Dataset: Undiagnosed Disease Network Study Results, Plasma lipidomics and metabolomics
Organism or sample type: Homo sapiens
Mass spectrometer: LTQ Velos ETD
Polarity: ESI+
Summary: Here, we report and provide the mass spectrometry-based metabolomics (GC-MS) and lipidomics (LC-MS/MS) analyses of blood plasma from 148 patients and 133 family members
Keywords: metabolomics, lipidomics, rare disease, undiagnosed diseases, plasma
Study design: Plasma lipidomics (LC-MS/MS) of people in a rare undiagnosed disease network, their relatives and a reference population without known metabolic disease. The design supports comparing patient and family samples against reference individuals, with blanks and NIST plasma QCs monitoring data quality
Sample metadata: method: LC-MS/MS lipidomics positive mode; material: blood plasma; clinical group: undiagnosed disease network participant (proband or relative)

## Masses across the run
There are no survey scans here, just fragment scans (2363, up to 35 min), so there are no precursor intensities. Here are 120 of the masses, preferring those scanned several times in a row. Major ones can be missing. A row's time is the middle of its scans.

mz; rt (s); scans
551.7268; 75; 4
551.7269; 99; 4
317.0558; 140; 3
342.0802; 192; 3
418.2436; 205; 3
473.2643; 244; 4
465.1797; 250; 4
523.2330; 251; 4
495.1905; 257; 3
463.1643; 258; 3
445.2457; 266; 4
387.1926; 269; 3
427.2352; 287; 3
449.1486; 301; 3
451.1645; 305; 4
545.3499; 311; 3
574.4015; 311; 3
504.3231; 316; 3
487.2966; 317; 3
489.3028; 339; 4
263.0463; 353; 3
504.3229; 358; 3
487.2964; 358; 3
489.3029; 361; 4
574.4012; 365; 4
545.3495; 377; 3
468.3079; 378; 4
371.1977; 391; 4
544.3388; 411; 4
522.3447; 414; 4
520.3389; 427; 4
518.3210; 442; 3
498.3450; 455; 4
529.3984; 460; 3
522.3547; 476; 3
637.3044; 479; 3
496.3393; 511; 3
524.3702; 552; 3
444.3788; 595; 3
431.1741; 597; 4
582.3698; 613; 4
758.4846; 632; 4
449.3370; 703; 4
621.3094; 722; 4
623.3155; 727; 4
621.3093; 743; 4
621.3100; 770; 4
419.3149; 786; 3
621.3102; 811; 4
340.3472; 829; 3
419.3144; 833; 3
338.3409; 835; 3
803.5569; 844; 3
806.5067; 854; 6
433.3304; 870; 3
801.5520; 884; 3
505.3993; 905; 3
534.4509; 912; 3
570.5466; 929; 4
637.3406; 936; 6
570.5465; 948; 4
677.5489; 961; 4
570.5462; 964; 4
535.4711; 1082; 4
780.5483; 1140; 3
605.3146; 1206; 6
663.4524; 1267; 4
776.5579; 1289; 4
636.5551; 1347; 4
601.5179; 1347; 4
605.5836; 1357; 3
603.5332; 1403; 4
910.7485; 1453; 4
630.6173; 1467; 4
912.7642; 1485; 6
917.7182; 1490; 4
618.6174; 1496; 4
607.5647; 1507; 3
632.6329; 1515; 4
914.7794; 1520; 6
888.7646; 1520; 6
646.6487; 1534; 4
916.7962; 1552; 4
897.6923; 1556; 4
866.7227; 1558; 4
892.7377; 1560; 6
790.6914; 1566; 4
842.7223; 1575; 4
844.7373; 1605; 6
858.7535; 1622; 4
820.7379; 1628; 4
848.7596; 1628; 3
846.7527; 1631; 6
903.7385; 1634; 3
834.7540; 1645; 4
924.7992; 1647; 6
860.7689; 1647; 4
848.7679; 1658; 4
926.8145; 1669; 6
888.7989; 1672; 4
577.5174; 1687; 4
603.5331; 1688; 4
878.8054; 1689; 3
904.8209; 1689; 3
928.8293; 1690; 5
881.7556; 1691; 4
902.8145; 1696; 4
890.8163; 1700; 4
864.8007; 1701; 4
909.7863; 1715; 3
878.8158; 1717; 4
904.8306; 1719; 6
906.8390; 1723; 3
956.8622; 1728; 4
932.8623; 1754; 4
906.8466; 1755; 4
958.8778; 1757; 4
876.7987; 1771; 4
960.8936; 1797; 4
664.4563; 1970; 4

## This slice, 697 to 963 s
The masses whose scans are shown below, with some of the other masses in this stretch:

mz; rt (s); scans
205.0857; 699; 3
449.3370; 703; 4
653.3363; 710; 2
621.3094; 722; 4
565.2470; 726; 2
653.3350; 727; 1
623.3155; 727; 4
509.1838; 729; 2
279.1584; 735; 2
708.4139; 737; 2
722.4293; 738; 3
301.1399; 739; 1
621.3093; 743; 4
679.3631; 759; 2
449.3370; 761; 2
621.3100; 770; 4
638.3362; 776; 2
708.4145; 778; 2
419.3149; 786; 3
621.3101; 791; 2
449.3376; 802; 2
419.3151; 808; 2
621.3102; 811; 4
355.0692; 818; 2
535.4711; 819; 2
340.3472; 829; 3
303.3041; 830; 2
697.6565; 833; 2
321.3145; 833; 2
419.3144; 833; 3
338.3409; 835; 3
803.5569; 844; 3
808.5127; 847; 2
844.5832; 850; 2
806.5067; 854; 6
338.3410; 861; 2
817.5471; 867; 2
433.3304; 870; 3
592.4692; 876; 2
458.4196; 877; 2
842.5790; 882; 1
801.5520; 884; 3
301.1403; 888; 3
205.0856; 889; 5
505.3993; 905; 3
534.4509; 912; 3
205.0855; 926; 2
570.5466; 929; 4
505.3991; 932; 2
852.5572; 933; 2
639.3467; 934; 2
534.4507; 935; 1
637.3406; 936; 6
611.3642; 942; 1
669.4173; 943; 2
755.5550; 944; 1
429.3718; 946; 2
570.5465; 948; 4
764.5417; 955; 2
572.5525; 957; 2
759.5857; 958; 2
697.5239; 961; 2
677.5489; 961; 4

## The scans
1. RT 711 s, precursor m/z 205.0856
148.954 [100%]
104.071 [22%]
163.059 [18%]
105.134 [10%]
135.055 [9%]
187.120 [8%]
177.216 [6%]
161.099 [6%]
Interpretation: Ion formula probably C12H13O3+. A better scan would help confirm this. Much of the strong signal is not assigned to this ion.

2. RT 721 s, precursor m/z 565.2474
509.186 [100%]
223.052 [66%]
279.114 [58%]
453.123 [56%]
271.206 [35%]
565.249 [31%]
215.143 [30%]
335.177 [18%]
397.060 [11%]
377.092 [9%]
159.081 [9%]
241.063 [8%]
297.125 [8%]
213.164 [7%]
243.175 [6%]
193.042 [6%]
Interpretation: Ion formula probably C29H43O7P2+.
Annotated peaks: m/z 159.081 C11H11O+; m/z 213.164 C16H21+; m/z 215.143 C15H19O+; m/z 223.052 C11H12O3P+; m/z 241.063 C11H14O4P+; m/z 243.175 C17H23O+; m/z 271.206 C19H27O+; m/z 279.114 C15H20O3P+; m/z 297.125 C15H22O4P+; m/z 335.177 C19H28O3P+; m/z 377.092 C15H23O7P2+ (loss of C14H20); m/z 397.060 C17H19O7P2+ (loss of C12H24); m/z 453.123 C21H27O7P2+ (loss of C8H16); m/z 509.186 C25H35O7P2+ (loss of C4H8); m/z 565.249 C29H43O7P2+ precursor

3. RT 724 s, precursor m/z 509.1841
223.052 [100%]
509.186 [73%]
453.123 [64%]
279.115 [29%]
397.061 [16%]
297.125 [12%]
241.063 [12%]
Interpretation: Likely metal adduct ion.

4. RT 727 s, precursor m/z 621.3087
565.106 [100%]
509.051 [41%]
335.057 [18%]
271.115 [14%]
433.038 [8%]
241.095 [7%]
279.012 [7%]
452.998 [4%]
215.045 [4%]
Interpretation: Composition C33H51O7P2+; not identified further. A better scan would help confirm this. Much of the strong signal is not assigned to this ion.

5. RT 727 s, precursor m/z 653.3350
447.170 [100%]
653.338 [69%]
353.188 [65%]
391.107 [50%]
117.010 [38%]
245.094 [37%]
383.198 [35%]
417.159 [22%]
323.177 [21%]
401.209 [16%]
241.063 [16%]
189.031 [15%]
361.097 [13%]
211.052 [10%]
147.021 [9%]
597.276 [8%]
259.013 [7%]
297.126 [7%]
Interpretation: Ion formula probably C34H55O8P2+.
Annotated peaks: m/z 147.021 C5H8O3P+; m/z 189.031 C7H10O4P+; m/z 211.052 C10H12O3P+; m/z 241.063 C11H14O4P+; m/z 245.094 C11H18O4P+; m/z 259.013 C6H13O7P2+; m/z 297.126 C15H22O4P+; m/z 323.177 C18H28O3P+; m/z 353.188 C19H30O4P+; m/z 361.097 C15H23O6P2+; m/z 383.198 C20H32O5P+; m/z 391.107 C16H25O7P2+; m/z 417.159 C19H31O6P2+; m/z 447.170 C20H33O7P2+; m/z 597.276 C30H47O8P2+ (loss of C4H8); m/z 653.338 C34H55O8P2+ precursor

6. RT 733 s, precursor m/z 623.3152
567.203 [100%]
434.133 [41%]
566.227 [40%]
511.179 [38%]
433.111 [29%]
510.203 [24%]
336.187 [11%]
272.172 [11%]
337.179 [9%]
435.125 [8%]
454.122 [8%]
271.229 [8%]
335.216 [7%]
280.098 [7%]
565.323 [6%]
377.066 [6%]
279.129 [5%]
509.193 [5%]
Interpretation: Ion formula probably C33H51O7P2+. What was isolated is the M+2 isotope of that ion.

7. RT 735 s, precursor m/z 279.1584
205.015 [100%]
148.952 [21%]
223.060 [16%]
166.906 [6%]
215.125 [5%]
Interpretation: Composition C16H23O4+; not identified further. A better scan would help confirm this. Much of the strong signal is not assigned to this ion.

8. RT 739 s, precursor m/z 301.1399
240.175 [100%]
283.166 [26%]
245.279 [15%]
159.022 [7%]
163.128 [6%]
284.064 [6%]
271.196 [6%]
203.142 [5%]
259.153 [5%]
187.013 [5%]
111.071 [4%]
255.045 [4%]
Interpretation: Ion formula probably C16H22NaO4+. A better scan would help confirm this.

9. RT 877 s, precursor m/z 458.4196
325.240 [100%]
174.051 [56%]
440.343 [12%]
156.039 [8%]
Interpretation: Composition C27H56NO4+; not identified further. A better scan would help confirm this. Much of the strong signal is not assigned to this ion.

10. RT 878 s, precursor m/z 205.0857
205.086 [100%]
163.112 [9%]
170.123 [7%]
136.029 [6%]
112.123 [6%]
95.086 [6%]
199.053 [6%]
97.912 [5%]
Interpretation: Ion formula probably C12H13O3+. A better scan would help confirm this.

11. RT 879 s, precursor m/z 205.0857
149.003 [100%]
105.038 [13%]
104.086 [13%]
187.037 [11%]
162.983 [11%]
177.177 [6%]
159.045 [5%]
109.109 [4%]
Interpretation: Ion formula probably C12H13O3+. A better scan would help confirm this. Much of the strong signal is not assigned to this ion.

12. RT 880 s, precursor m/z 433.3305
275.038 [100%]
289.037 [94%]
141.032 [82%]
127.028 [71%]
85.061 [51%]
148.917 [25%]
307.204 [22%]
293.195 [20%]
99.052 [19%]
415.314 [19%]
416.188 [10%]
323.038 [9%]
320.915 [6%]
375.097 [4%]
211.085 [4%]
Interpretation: Ion formula probably C27H45O4+. A better scan would help confirm this. Much of the strong signal is not assigned to this ion.

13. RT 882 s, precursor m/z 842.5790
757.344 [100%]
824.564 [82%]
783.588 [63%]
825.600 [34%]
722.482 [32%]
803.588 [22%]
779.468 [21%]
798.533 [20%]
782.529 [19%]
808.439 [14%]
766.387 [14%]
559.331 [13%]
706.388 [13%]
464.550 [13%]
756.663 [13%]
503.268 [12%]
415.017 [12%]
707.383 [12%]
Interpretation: Ion formula probably C50H76N5O6+. This ion alone may not settle the call.

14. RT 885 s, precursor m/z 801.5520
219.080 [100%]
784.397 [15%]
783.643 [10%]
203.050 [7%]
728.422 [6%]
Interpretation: [M+NH4]+ of C48H69N3O6; a weak lead is Irganox 3114, CC(C)(C)c1cc(Cn2c(=O)n(Cc3cc(C(C)(C)C)c(O)c(C(C)(C)C)c3)c(=O)n(Cc3cc(C(C)(C)C)c(O)c(C(C)(C)C)c3)c2=O)cc(C(C)(C)C)c1O or something close to it. A better scan would help confirm this.
Annotated peaks: m/z 219.080 C16H11O+
Possible structures for C48H69N3O6 [M+NH4]+ (probability): Irganox 3114, CC(C)(C)c1cc(Cn2c(=O)n(Cc3cc(C(C)(C)C)c(O)c(C(C)(C)C)c3)c(=O)n(Cc3cc(C(C)(C)C)c(O)c(C(C)(C)C)c3)c2=O)cc(C(C)(C)C)c1O (0.28); other (0.72)

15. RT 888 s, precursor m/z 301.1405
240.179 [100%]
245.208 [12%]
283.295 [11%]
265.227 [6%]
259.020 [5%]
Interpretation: Ion formula probably C16H22NaO4+. A better scan would help confirm this.

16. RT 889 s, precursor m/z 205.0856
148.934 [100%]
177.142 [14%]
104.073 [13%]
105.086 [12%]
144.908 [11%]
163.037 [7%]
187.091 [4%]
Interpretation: Composition C12H13O3+; not identified further. A better scan would help confirm this. Much of the strong signal is not assigned to this ion.

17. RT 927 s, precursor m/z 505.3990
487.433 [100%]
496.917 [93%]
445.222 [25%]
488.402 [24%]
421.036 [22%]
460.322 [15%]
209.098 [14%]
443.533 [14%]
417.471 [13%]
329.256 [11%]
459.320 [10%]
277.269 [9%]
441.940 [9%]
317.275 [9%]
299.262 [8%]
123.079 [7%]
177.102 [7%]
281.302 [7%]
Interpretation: Ion formula probably C30H53N2O4+. A better scan would help confirm this. Much of the strong signal is not assigned to this ion.

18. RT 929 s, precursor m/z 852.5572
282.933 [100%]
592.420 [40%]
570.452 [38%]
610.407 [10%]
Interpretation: Ion formula probably C43H83NO13P+. This ion alone may not settle the call.

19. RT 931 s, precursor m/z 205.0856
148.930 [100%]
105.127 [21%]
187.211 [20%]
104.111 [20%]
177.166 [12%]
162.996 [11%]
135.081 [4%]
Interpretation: Composition C12H13O3+; not identified further. A better scan would help confirm this. Much of the strong signal is not assigned to this ion.

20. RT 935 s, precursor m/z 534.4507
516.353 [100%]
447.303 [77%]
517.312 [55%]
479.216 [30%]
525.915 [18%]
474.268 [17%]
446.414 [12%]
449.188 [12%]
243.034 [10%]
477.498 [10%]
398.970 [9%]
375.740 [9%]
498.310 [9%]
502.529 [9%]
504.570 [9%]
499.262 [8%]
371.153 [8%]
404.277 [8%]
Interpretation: Ion formula probably C33H60NO4+. A better scan would help confirm this. Much of the strong signal is not assigned to this ion.

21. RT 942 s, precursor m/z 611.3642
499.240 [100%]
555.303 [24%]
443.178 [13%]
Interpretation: Ion formula probably C40H52O3P+. Class: Benzene and substituted derivatives.
Annotated peaks: m/z 443.178 C28H28O3P+ (loss of C12H24); m/z 499.240 C32H36O3P+ (loss of C8H16); m/z 555.303 C36H44O3P+ (loss of C4H8)
Possible structures for C40H51O3P [M+H]+ (probability): CC(C)(C)c1ccc(OP(Oc2ccc(-c3ccccc3)cc2)Oc2ccc(C(C)(C)C)cc2C(C)(C)C)c(C(C)(C)C)c1 (in silico) (0.10); other (0.90)

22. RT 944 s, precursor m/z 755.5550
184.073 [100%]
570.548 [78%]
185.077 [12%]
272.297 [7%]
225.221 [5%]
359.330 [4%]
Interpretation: Formula candidates: C45H75N2O7+ 0.14.

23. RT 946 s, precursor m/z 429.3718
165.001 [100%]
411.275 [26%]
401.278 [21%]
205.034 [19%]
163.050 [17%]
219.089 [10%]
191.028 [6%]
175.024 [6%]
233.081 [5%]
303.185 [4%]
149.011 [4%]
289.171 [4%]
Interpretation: Composition C29H49O2+; not identified further. A better scan would help confirm this. Much of the strong signal is not assigned to this ion.

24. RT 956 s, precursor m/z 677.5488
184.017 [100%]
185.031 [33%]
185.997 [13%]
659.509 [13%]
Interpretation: Ion formula probably C37H76N2O6P+. What was isolated is the M+2 isotope of that ion.

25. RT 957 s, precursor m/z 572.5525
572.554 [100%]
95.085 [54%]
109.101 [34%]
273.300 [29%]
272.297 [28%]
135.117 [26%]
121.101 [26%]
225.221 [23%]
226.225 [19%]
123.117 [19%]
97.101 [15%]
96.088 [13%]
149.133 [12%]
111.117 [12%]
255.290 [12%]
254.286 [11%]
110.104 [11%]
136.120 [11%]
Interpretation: By mass alone: 149.133 C11H17+, 135.117 C10H15+, 123.117 C9H15+, 121.101 C9H13+, 111.117 C8H15+, 109.101 C8H13+, 97.101 C7H13+, 95.085 C7H11+.

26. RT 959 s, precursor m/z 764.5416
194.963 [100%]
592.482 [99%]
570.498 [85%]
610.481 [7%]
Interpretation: Ion formula probably C40H79NO10P+. A better scan would help confirm this.

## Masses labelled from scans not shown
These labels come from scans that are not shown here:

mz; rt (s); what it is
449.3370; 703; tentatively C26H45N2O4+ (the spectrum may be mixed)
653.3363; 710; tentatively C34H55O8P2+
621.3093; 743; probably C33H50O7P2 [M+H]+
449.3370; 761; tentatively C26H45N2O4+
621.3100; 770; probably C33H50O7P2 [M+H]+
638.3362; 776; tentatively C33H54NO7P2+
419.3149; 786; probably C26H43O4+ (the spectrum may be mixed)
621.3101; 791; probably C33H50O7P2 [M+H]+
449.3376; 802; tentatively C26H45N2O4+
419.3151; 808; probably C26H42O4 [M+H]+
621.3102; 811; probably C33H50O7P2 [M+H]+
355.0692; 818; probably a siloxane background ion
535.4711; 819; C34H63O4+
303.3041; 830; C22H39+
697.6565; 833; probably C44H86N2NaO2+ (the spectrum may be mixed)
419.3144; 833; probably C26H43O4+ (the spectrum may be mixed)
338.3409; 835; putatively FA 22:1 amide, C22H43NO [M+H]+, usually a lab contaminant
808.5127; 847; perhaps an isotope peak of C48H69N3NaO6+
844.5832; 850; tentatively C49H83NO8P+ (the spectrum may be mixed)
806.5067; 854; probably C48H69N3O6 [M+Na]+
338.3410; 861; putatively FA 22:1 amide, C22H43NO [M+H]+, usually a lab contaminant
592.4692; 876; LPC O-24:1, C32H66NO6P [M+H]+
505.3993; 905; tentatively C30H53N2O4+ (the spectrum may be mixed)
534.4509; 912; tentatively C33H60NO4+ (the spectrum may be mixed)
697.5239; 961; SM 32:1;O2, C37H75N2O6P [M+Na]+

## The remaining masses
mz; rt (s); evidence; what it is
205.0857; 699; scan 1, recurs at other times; tentatively C12H13O3+ (the spectrum may be mixed) (perhaps background, or a peak's tail)
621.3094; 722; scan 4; probably C33H51O7P2+ (the spectrum may be mixed)
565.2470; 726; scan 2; tentatively C29H43O7P2+
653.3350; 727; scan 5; tentatively C34H55O8P2+
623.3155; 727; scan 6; perhaps an isotope peak of C33H51O7P2+
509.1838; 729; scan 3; probably a metal adduct ion
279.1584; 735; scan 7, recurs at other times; probably C16H23O4+ (the spectrum may be mixed) (perhaps background, or a peak's tail)
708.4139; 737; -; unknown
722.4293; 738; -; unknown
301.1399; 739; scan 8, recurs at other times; tentatively C16H22NaO4+ (perhaps background, or a peak's tail)
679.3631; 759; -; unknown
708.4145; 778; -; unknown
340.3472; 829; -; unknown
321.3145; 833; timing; probably [M+H-NH3]+ of the molecule that gives 338.3409 (putatively FA 22:1 amide), usually a lab contaminant
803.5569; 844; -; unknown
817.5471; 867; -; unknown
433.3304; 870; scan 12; tentatively C27H45O4+ (the spectrum may be mixed)
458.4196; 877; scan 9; probably C27H56NO4+ (the spectrum may be mixed)
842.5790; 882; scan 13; tentatively C50H76N5O6+
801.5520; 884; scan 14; tentatively Irganox 3114 or an isomer, C48H69N3O6 [M+NH4]+, usually a lab contaminant
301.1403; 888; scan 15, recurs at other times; tentatively C16H22NaO4+ (perhaps background, or a peak's tail)
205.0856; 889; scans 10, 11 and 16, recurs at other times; tentatively C12H13O3+ (perhaps background, or a peak's tail)
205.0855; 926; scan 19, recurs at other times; probably C12H13O3+ (the spectrum may be mixed) (perhaps background, or a peak's tail)
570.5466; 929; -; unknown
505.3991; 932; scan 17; tentatively C30H53N2O4+ (the spectrum may be mixed)
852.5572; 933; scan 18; tentatively C43H83NO13P+
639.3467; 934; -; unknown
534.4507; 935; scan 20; tentatively C33H60NO4+ (the spectrum may be mixed)
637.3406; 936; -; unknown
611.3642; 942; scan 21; tentatively C40H52O3P+
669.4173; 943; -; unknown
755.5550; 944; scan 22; unknown
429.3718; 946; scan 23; probably C29H49O2+ (the spectrum may be mixed)
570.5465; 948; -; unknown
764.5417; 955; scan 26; tentatively C40H79NO10P+
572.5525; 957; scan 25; unknown
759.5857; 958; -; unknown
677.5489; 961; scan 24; perhaps an isotope peak of C37H76N2O6P+

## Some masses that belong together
- At 835 s, 2 masses probably come from one molecule, putatively FA 22:1 amide (C22H43NO), usually a lab contaminant: 338.3409 [M+H]+ and 321.3145 [M+H-NH3]+.